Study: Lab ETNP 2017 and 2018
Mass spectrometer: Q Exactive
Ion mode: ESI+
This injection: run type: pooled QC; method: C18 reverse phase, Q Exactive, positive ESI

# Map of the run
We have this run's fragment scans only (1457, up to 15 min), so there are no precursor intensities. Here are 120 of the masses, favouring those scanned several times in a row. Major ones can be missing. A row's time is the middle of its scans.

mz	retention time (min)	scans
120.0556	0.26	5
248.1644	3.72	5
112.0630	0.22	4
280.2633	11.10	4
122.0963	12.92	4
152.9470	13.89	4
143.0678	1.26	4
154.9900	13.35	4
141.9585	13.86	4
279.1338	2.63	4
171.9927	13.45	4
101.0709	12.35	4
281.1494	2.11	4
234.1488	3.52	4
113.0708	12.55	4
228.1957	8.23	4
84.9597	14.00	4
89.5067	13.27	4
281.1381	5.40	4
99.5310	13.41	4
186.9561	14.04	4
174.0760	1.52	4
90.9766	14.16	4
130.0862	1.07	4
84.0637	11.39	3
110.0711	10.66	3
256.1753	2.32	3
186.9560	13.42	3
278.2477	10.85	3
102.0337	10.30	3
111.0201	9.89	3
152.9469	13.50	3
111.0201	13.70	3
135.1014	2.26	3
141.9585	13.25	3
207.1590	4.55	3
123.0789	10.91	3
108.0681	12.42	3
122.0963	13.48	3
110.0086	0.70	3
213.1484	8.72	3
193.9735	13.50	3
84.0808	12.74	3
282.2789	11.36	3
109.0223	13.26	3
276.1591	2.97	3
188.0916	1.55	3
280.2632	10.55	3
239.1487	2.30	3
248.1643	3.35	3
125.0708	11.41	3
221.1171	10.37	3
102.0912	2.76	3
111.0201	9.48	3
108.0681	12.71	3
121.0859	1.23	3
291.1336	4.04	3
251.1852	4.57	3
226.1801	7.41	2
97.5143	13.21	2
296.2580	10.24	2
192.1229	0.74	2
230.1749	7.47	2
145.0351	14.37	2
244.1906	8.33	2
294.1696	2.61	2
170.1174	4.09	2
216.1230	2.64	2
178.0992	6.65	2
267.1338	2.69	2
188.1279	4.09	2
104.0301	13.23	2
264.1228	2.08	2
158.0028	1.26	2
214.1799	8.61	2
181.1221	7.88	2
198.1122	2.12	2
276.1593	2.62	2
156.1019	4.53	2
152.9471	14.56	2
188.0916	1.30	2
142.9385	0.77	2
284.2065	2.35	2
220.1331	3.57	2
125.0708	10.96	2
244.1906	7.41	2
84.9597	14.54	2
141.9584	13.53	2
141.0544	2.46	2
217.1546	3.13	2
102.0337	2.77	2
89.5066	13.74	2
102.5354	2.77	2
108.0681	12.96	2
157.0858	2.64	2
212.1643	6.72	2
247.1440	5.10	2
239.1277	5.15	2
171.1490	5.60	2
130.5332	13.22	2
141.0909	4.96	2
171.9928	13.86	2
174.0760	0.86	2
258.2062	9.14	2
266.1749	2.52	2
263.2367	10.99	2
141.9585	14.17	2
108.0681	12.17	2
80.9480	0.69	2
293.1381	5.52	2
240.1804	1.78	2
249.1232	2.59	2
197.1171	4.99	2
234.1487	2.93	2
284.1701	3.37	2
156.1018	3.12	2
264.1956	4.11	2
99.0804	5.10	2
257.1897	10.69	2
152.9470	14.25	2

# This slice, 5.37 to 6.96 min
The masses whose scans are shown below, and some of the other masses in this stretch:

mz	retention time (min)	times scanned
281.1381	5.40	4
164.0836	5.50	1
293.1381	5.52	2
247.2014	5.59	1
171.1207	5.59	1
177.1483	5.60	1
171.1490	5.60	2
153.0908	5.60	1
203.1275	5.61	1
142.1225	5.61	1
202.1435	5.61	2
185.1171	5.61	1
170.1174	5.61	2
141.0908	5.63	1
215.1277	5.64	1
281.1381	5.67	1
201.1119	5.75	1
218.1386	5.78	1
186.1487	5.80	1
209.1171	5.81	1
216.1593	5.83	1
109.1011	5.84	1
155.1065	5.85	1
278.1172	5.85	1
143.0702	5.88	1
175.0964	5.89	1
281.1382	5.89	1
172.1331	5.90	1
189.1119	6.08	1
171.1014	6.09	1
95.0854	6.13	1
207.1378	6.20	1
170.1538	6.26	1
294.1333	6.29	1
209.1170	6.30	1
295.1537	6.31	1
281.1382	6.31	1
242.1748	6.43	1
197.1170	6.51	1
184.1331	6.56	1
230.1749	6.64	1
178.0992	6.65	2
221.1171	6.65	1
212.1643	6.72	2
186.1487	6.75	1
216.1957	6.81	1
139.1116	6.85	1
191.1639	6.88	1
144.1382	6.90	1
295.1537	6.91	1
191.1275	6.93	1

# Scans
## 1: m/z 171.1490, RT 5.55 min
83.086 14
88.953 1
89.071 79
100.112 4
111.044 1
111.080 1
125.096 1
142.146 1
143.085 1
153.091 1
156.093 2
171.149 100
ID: C9H19N2O+; most likely C9H18N2O as [M+H]+. No structure assigned. Confidence 0.93.
Fragment ions:
  171.149: C9H19N2O+ precursor
  100.112: C6H14N+ (C3H5NO lost)
  89.071: C3H9N2O+ (C6H10 lost)
  83.086: C6H11+ (C3H8N2O lost)
Possible structures for C9H18N2O [M+H]+ (probability):
  0.08 2-amino-N-cyclohexylpropanamide, CC(N)C(=O)NC1CCCCC1
  0.04 2-(methylamino)-N-(1-methylcyclopentyl)acetamide, CNCC(=O)NC1(C)CCCC1
  0.04 1-Cyclohexyl-3-ethylurea, CCNC(=O)NC1CCCCC1
  0.84 none of these

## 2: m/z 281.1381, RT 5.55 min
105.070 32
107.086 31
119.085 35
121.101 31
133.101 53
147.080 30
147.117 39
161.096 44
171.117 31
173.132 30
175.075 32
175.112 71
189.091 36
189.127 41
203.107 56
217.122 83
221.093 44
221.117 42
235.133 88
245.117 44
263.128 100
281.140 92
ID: C15H21O5+; most likely C15H20O5 as [M+H]+. No structure assigned. Confidence 0.91.
Fragment ions:
  281.140: C15H21O5+ precursor
  263.128: C15H19O4+ (H2O lost)
  245.117: C15H17O3+ (2 H2O lost)
  235.133: C14H19O3+ (CH2O2 lost)
  221.117: C13H17O3+ (C2H4O2 lost)
  217.122: C14H17O2+ (CH2O2 + H2O lost)
  203.107: C13H15O2+ (C2H6O3 lost)
  189.127: C13H17O+ (C2H4O4 lost)
  189.091: C12H13O2+ (C3H8O3 lost)
  175.112: C12H15O+
  175.075: C11H11O2+
  173.132: C13H17+
  171.117: C13H15+
  161.096: C11H13O+
  147.117: C11H15+
  147.080: C10H11O+
  133.101: C10H13+
  121.101: C9H13+
  119.085: C9H11+
  107.086: C8H11+
  105.070: C8H9+

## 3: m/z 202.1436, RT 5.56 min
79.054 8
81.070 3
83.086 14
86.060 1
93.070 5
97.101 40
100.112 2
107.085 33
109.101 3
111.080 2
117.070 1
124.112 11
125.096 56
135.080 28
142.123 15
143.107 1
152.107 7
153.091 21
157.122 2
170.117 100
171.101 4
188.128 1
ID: The ion is C10H20NO3+. Confidence 1.00.
Fragment ions:
  170.117: C9H16NO2+ (CH4O lost)
  153.091: C9H13O2+
  152.107: C9H14NO+
  142.123: C8H16NO+ (C2H4O2 lost)
  135.080: C9H11O+
  125.096: C8H13O+ (C2H7NO2 lost)
  124.112: C8H14N+ (C2H6O3 lost)
  107.085: C8H11+
  97.101: C7H13+
  93.070: C7H9+
  83.086: C6H11+
  79.054: C6H7+

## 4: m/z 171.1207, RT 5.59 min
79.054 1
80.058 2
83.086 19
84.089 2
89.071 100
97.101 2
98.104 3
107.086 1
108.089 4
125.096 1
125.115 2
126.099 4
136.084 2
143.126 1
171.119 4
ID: The ion is C9H16NO2+. The selected precursor is its M+1 isotope peak.

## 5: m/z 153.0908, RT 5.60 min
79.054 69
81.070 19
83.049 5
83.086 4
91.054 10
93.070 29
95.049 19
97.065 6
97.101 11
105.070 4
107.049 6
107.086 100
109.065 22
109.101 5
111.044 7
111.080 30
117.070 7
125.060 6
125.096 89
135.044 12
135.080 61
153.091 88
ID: The ion is C9H13O2+. May be an in-source fragment. Confidence 1.00.
Fragment ions:
  153.091: C9H13O2+ precursor
  135.080: C9H11O+ (H2O lost)
  125.096: C8H13O+ (CO lost)
  125.060: C7H9O2+ (C2H4 lost)
  117.070: C9H9+ (2 H2O lost)
  111.080: C7H11O+ (C2H2O lost)
  111.044: C6H7O2+ (C3H6 lost)
  109.101: C8H13+ (CO2 lost)
  109.065: C7H9O+ (C2H4O lost)
  107.086: C8H11+ (CH2O2 lost)
  107.049: C7H7O+ (C2H6O lost)
  105.070: C8H9+ (CH4O2 lost)
  97.101: C7H13+ (C2O2 lost)
  97.065: C6H9O+ (C3H4O lost)
  95.049: C6H7O+ (C3H6O lost)
  93.070: C7H9+ (C2H4O2 lost)
  91.054: C7H7+ (C2H6O2 lost)
  83.049: C5H7O+ (C4H6O lost)
  81.070: C6H9+ (C3H4O2 lost)
  79.054: C6H7+ (C3H6O2 lost)

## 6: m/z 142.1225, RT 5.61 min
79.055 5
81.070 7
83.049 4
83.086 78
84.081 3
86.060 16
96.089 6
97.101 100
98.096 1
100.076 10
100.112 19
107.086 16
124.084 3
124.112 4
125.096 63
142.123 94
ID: The ion is C8H16NO+. Confidence 1.00.
Fragment ions:
  142.123: C8H16NO+ precursor
  125.096: C8H13O+ (NH3 lost)
  124.112: C8H14N+ (H2O lost)
  107.086: C8H11+ (H2O + NH3 lost)
  100.112: C6H14N+ (C2H2O lost)
  100.076: C5H10NO+ (C3H6 lost)
  97.101: C7H13+ (CH3NO lost)
  86.060: C4H8NO+ (C4H8 lost)
  83.086: C6H11+ (C2H5NO lost)
  81.070: C6H9+ (C2H7NO lost)
  79.055: C6H7+

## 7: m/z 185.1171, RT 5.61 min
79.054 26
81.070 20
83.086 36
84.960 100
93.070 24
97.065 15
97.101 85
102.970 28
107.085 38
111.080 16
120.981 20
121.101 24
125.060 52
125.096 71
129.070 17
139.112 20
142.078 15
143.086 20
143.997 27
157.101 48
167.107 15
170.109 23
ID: The ion is C10H17O3+. Confidence 1.00.
Fragment ions:
  167.107: C10H15O2+ (H2O lost)
  139.112: C9H15O+ (CH2O2 lost)
  125.096: C8H13O+ (C2H4O2 lost)
  125.060: C7H9O2+ (C3H8O lost)
  121.101: C9H13+ (CH2O2 + H2O lost)
  111.080: C7H11O+ (C3H6O2 lost)
  107.085: C8H11+ (C2H6O3 lost)
  97.101: C7H13+ (C3H4O3 lost)
  97.065: C6H9O+ (C4H8O2 lost)
  93.070: C7H9+ (C3H8O3 lost)
  83.086: C6H11+
  81.070: C6H9+
  79.054: C6H7+

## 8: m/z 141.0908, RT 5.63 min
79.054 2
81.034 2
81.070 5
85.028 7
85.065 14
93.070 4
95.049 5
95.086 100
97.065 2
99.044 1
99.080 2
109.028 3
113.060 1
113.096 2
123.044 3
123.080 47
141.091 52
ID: C8H13O2+; most likely C8H12O2 as [M+H]+. No structure assigned. Confidence 0.75.
Fragment ions:
  141.091: C8H13O2+ precursor
  123.080: C8H11O+ (H2O lost)
  95.086: C7H11+ (CH2O2 lost)
  95.049: C6H7O+ (C2H6O lost)
  85.065: C5H9O+ (C3H4O lost)
  85.028: C4H5O2+ (C4H8 lost)
  81.070: C6H9+ (C2H4O2 lost)

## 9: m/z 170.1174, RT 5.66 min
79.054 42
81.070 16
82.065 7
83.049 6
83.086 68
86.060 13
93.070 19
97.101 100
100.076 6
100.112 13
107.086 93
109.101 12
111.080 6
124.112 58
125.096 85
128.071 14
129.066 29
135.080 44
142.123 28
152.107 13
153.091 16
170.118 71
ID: The ion is C9H16NO2+. May be an in-source fragment. Confidence 1.00.
Fragment ions:
  170.118: C9H16NO2+ precursor
  153.091: C9H13O2+ (NH3 lost)
  152.107: C9H14NO+ (H2O lost)
  142.123: C8H16NO+ (CO lost)
  135.080: C9H11O+ (H2O + NH3 lost)
  128.071: C6H10NO2+ (C3H6 lost)
  125.096: C8H13O+ (CH3NO lost)
  124.112: C8H14N+ (CH2O2 lost)
  111.080: C7H11O+ (C2H5NO lost)
  109.101: C8H13+ (CH3NO2 lost)
  107.086: C8H11+ (CH5NO2 lost)
  100.112: C6H14N+ (C3H2O2 lost)
  100.076: C5H10NO+ (C4H6O lost)
  97.101: C7H13+ (C2H3NO2 lost)
  93.070: C7H9+ (C2H7NO2 lost)
  86.060: C4H8NO+ (C5H8O lost)
  83.086: C6H11+ (C3H5NO2 lost)
  83.049: C5H7O+ (C4H9NO lost)
  82.065: C5H8N+ (C4H8O2 lost)
  81.070: C6H9+ (C3H7NO2 lost)
  79.054: C6H7+ (C3H9NO2 lost)

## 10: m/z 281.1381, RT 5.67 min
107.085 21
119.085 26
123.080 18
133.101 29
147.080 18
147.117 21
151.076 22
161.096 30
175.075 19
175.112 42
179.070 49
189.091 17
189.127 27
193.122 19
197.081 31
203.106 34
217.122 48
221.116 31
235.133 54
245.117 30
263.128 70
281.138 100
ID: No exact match. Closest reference: Terrecyclic Acid, C=C1C(=O)CC2C3CCC(C(=O)O)C12CC3(C)C ([M+H]+ 249.1485), shifted by +31.9898 (+O2). 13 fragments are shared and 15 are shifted. Likely C15H20O5, observed as [M+H]+. The link is tentative.
Fragment ions:
  281.138: C15H21O5+ precursor
  263.128: C15H19O4+ (H2O lost)
  245.117: C15H17O3+ (2 H2O lost)
  235.133: C14H19O3+ (CH2O2 lost)
  217.122: C14H17O2+ (CH2O2 + H2O lost)
  203.106: C13H15O2+ (C2H6O3 lost)
  197.081: C10H13O4+ (C5H8O lost)
  193.122: C12H17O2+ (C3H4O3 lost)
  189.127: C13H17O+ (C2H4O4 lost)
  189.091: C12H13O2+ (C3H8O3 lost)
  179.070: C10H11O3+
  175.112: C12H15O+
  175.075: C11H11O2+
  161.096: C11H13O+
  151.076: C9H11O2+
  147.117: C11H15+
  147.080: C10H11O+
  133.101: C10H13+
  123.080: C8H11O+
  119.085: C9H11+
  107.085: C8H11+

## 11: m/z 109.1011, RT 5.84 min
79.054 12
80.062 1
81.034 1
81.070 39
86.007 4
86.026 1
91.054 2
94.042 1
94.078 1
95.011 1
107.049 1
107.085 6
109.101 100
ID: The ion is C8H13+. Confidence 1.00.
Fragment ions:
  109.101: C8H13+ precursor
  81.070: C6H9+ (C2H4 lost)
  79.054: C6H7+ (C2H6 lost)

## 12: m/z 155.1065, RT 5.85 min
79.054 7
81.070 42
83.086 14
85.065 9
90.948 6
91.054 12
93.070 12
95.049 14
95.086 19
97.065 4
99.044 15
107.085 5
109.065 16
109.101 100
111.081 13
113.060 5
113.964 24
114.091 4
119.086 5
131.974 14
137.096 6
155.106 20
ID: The ion is C9H15O2+. Confidence 1.00.
Fragment ions:
  155.106: C9H15O2+ precursor
  137.096: C9H13O+ (H2O lost)
  119.086: C9H11+ (2 H2O lost)
  113.060: C6H9O2+ (C3H6 lost)
  111.081: C7H11O+ (C2H4O lost)
  109.101: C8H13+ (CH2O2 lost)
  109.065: C7H9O+ (C2H6O lost)
  107.085: C8H11+ (CH4O2 lost)
  99.044: C5H7O2+ (C4H8 lost)
  97.065: C6H9O+ (C3H6O lost)
  95.086: C7H11+ (C2H4O2 lost)
  95.049: C6H7O+ (C3H8O lost)
  93.070: C7H9+ (C2H6O2 lost)
  91.054: C7H7+
  85.065: C5H9O+ (C4H6O lost)
  83.086: C6H11+ (C3H4O2 lost)
  81.070: C6H9+ (C3H6O2 lost)
  79.054: C6H7+ (C3H8O2 lost)

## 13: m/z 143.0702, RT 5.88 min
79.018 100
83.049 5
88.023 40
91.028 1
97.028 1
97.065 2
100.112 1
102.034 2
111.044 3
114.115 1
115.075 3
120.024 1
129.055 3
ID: The ion is C7H11O3+. May be an in-source fragment. Confidence 0.98.
Fragment ions:
  83.049: C5H7O+ (C2H4O2 lost)
  79.018: C5H3O+

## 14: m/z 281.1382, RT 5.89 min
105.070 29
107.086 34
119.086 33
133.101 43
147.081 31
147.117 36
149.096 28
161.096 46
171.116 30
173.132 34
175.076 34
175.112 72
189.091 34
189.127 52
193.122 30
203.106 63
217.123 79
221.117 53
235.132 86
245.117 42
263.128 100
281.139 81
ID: C15H21O5+; most likely C15H20O5 as [M+H]+. No structure assigned. Confidence 0.92.
Fragment ions:
  281.139: C15H21O5+ precursor
  263.128: C15H19O4+ (H2O lost)
  245.117: C15H17O3+ (2 H2O lost)
  235.132: C14H19O3+ (CH2O2 lost)
  221.117: C13H17O3+ (C2H4O2 lost)
  217.123: C14H17O2+ (CH2O2 + H2O lost)
  203.106: C13H15O2+ (C2H6O3 lost)
  193.122: C12H17O2+ (C3H4O3 lost)
  189.127: C13H17O+ (C2H4O4 lost)
  189.091: C12H13O2+ (C3H8O3 lost)
  175.112: C12H15O+
  175.076: C11H11O2+
  173.132: C13H17+
  171.116: C13H15+
  161.096: C11H13O+
  149.096: C10H13O+
  147.117: C11H15+
  147.081: C10H11O+
  133.101: C10H13+
  119.086: C9H11+
  107.086: C8H11+
  105.070: C8H9+

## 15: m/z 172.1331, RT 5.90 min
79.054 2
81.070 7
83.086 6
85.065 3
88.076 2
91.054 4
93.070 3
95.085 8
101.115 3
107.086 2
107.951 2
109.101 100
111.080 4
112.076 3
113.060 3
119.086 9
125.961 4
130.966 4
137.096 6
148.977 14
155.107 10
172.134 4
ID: C9H18NO2+; most likely C9H14O2 as [M+NH4]+. No structure assigned. Confidence 0.82.
Fragment ions:
  172.134: C9H18NO2+ precursor
  155.107: C9H15O2+ (NH3 lost)
  137.096: C9H13O+ (H2O + NH3 lost)
  119.086: C9H11+ (2 H2O + NH3 lost)
  111.080: C7H11O+ (C2H7NO lost)
  109.101: C8H13+ (CH5NO2 lost)
  95.085: C7H11+ (C2H7NO2 lost)
  83.086: C6H11+ (C3H7NO2 lost)
  81.070: C6H9+ (C3H9NO2 lost)

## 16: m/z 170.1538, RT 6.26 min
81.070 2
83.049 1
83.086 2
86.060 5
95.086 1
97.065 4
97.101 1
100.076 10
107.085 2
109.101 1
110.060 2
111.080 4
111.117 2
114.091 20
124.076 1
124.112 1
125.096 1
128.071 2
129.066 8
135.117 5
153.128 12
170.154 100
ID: The ion is C10H20NO+. Confidence 1.00.
Fragment ions:
  170.154: C10H20NO+ precursor
  153.128: C10H17O+ (NH3 lost)
  135.117: C10H15+ (H2O + NH3 lost)
  125.096: C8H13O+ (C2H7N lost)
  124.112: C8H14N+ (C2H6O lost)
  114.091: C6H12NO+ (C4H8 lost)
  111.117: C8H15+ (C2H5NO lost)
  111.080: C7H11O+ (C3H9N lost)
  109.101: C8H13+ (C2H7NO lost)
  107.085: C8H11+
  100.076: C5H10NO+ (C5H10 lost)
  97.101: C7H13+ (C3H7NO lost)
  97.065: C6H9O+ (C4H11N lost)
  95.086: C7H11+ (C3H9NO lost)
  86.060: C4H8NO+ (C6H12 lost)
  83.086: C6H11+ (C4H9NO lost)
  83.049: C5H7O+ (C5H13N lost)
  81.070: C6H9+ (C4H11NO lost)

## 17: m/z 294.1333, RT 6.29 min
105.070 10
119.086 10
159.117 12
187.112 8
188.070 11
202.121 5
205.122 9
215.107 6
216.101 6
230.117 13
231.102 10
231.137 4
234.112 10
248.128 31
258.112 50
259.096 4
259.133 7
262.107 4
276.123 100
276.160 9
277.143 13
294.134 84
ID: C15H20NO5+; most likely C15H19NO5 as [M+H]+. No structure assigned. Confidence 0.91.
Fragment ions:
  294.134: C15H20NO5+ precursor
  276.123: C15H18NO4+ (H2O lost)
  262.107: C14H16NO4+ (CH4O lost)
  259.096: C15H15O4+ (H2O + NH3 lost)
  258.112: C15H16NO3+ (2 H2O lost)
  248.128: C14H18NO3+ (CH2O2 lost)
  234.112: C13H16NO3+ (C2H4O2 lost)
  231.102: C14H15O3+ (CH5NO2 lost)
  230.117: C14H16NO2+ (CH2O2 + H2O lost)
  216.101: C13H14NO2+ (C2H6O3 lost)
  215.107: C14H15O2+ (CH5NO3 lost)
  205.122: C13H17O2+ (C2H3NO3 lost)
  188.070: C11H10NO2+
  187.112: C13H15O+
  159.117: C12H15+
  119.086: C9H11+
  105.070: C8H9+

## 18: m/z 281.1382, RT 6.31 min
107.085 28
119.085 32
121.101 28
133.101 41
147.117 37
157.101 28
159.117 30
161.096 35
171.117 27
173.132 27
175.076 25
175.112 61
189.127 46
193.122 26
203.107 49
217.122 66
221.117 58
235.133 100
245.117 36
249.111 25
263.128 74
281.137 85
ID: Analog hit: Terrecyclic Acid | C=C1C(=O)CC2C3CCC(C(=O)O)C12CC3(C)C | [M+H]+ | delta +31.9898 | +O2. 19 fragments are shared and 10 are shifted. So [M+H]+ of C15H20O5. The formula is firmer than the structure.
Fragment ions:
  281.137: C15H21O5+ precursor
  263.128: C15H19O4+ (H2O lost)
  245.117: C15H17O3+ (2 H2O lost)
  235.133: C14H19O3+ (CH2O2 lost)
  221.117: C13H17O3+ (C2H4O2 lost)
  217.122: C14H17O2+ (CH2O2 + H2O lost)
  203.107: C13H15O2+ (C2H6O3 lost)
  193.122: C12H17O2+ (C3H4O3 lost)
  189.127: C13H17O+ (C2H4O4 lost)
  175.112: C12H15O+
  175.076: C11H11O2+
  171.117: C13H15+
  161.096: C11H13O+
  159.117: C12H15+
  157.101: C12H13+
  147.117: C11H15+
  133.101: C10H13+
  121.101: C9H13+
  119.085: C9H11+
  107.085: C8H11+

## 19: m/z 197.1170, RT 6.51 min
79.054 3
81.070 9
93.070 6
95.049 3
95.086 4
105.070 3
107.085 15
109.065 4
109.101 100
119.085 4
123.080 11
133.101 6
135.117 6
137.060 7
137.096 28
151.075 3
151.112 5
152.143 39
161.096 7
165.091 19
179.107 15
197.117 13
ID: The ion is C11H17O3+. This scan alone may not settle the call. Confidence 0.98.
Fragment ions:
  197.117: C11H17O3+ precursor
  179.107: C11H15O2+ (H2O lost)
  165.091: C10H13O2+ (CH4O lost)
  161.096: C11H13O+ (2 H2O lost)
  151.112: C10H15O+ (CH2O2 lost)
  137.096: C9H13O+ (C2H4O2 lost)
  137.060: C8H9O2+ (C3H8O lost)
  135.117: C10H15+ (CH2O3 lost)
  133.101: C10H13+ (CH2O2 + H2O lost)
  123.080: C8H11O+ (C3H6O2 lost)
  119.085: C9H11+ (C2H6O3 lost)
  109.101: C8H13+ (C3H4O3 lost)
  109.065: C7H9O+ (C4H8O2 lost)
  107.085: C8H11+ (C3H6O3 lost)
  95.086: C7H11+
  93.070: C7H9+
  81.070: C6H9+

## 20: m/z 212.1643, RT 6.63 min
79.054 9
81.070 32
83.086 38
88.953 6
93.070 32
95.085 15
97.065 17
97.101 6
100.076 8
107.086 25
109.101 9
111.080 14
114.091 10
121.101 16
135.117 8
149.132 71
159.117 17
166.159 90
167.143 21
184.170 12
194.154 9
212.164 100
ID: The ion is C12H22NO2+. Confidence 1.00.
Fragment ions:
  212.164: C12H22NO2+ precursor
  194.154: C12H20NO+ (H2O lost)
  184.170: C11H22NO+ (CO lost)
  167.143: C11H19O+ (CH3NO lost)
  166.159: C11H20N+ (CH2O2 lost)
  159.117: C12H15+ (2 H2O + NH3 lost)
  149.132: C11H17+ (CH5NO2 lost)
  135.117: C10H15+ (C2H7NO2 lost)
  121.101: C9H13+ (C3H9NO2 lost)
  114.091: C6H12NO+ (C6H10O lost)
  111.080: C7H11O+
  109.101: C8H13+
  107.086: C8H11+
  100.076: C5H10NO+
  97.101: C7H13+
  97.065: C6H9O+
  95.085: C7H11+
  93.070: C7H9+
  83.086: C6H11+
  81.070: C6H9+
  79.054: C6H7+

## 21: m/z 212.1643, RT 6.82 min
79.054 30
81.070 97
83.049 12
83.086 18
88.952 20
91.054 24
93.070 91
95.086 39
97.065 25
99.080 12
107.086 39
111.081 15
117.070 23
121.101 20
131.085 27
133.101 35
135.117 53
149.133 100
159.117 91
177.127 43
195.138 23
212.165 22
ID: The ion is C12H22NO2+. Confidence 1.00.
Fragment ions:
  212.165: C12H22NO2+ precursor
  195.138: C12H19O2+ (NH3 lost)
  177.127: C12H17O+ (H2O + NH3 lost)
  159.117: C12H15+ (2 H2O + NH3 lost)
  149.133: C11H17+ (CH5NO2 lost)
  135.117: C10H15+ (C2H7NO2 lost)
  133.101: C10H13+
  131.085: C10H11+
  121.101: C9H13+ (C3H9NO2 lost)
  117.070: C9H9+
  111.081: C7H11O+
  107.086: C8H11+
  99.080: C6H11O+
  97.065: C6H9O+
  95.086: C7H11+
  93.070: C7H9+
  91.054: C7H7+
  83.086: C6H11+
  83.049: C5H7O+
  81.070: C6H9+
  79.054: C6H7+

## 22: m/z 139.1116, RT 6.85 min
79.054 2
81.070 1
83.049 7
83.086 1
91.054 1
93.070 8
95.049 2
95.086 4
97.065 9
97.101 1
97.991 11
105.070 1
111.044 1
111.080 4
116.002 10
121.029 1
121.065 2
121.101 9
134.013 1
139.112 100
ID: The ion is C9H15O+. Confidence 1.00.
Fragment ions:
  139.112: C9H15O+ precursor
  121.101: C9H13+ (H2O lost)
  111.080: C7H11O+ (C2H4 lost)
  105.070: C8H9+
  97.101: C7H13+ (C2H2O lost)
  97.065: C6H9O+ (C3H6 lost)
  95.086: C7H11+ (C2H4O lost)
  95.049: C6H7O+ (C3H8 lost)
  93.070: C7H9+ (C2H6O lost)
  91.054: C7H7+
  83.086: C6H11+ (C3H4O lost)
  83.049: C5H7O+ (C4H8 lost)
  81.070: C6H9+ (C3H6O lost)
  79.054: C6H7+ (C3H8O lost)

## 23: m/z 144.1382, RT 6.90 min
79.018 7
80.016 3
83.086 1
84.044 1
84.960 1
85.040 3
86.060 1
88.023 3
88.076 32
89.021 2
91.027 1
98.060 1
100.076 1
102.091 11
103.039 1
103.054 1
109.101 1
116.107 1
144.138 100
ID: C8H18NO+; most likely C8H17NO as [M+H]+. No structure assigned. Confidence 0.94.
Fragment ions:
  144.138: C8H18NO+ precursor
  102.091: C5H12NO+ (C3H6 lost)
  88.076: C4H10NO+ (C4H8 lost)
Possible structures for C8H17NO [M+H]+ (probability):
  0.50 Octanamide, CCCCCCCC(N)=O
  0.50 none of these

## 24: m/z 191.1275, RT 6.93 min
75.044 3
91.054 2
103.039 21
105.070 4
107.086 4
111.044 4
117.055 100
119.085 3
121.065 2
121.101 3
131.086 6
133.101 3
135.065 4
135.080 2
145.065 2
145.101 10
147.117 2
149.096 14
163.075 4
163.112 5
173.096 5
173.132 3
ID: C9H19O4+; most likely C9H18O4 as [M+H]+. No structure assigned. Confidence 0.91.
Fragment ions:
  117.055: C5H9O3+ (C4H10O lost)
  111.044: C6H7O2+
  107.086: C8H11+
  105.070: C8H9+
  103.039: C4H7O3+ (C5H12O lost)

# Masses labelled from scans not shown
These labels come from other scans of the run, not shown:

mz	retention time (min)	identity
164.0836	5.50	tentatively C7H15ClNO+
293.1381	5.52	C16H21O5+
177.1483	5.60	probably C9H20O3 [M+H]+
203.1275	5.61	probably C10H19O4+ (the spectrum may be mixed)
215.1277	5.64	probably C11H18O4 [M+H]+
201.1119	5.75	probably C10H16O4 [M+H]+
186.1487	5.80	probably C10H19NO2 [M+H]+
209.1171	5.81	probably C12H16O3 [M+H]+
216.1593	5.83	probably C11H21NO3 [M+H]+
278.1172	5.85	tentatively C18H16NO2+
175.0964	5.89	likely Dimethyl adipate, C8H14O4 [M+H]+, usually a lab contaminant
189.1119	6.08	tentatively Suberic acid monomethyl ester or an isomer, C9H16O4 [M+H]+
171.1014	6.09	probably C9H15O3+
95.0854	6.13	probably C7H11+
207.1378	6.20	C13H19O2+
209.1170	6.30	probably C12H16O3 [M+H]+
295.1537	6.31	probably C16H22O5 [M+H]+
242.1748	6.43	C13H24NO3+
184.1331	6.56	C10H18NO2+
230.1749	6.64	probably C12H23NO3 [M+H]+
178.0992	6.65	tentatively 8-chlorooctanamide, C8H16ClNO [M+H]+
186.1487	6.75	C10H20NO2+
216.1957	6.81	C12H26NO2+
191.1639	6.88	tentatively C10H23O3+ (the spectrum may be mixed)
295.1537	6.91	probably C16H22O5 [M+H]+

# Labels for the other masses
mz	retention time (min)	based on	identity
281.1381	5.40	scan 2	probably C15H20O5 [M+H]+
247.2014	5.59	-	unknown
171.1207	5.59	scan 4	perhaps an isotope peak of C9H16NO2+
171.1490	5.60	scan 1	probably C9H18N2O [M+H]+
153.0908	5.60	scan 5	C9H13O2+
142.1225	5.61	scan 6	C8H16NO+
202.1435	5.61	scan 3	C10H20NO3+
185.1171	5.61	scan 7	C10H17O3+
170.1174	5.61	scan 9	C9H16NO2+
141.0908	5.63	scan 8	probably C8H12O2 [M+H]+
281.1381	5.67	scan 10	probably C15H20O5 [M+H]+
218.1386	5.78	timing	probably [M+NH4]+ of the molecule that gives 201.1119 (C10H16O4)
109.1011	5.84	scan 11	C8H13+
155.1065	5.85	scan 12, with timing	probably [M+H]+ of the molecule that gives 172.1331 (C9H14O2)
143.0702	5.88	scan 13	C7H11O3+
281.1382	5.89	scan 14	probably C15H20O5 [M+H]+
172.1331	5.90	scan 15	probably C9H14O2 [M+NH4]+
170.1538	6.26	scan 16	C10H20NO+
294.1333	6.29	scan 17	probably C15H19NO5 [M+H]+
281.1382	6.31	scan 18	probably C15H20O5 [M+H]+
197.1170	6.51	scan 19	probably C11H17O3+
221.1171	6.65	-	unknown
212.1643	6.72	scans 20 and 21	C12H22NO2+
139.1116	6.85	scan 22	C9H15O+
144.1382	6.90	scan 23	probably C8H17NO [M+H]+
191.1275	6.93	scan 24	probably C9H18O4 [M+H]+

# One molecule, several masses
- At 5.75 min, 2 masses probably come from one molecule, C10H16O4: 201.1119 [M+H]+ and 218.1386 [M+NH4]+.
- At 5.90 min, 2 masses probably come from one molecule, C9H14O2: 172.1331 [M+NH4]+ and 155.1065 [M+H]+.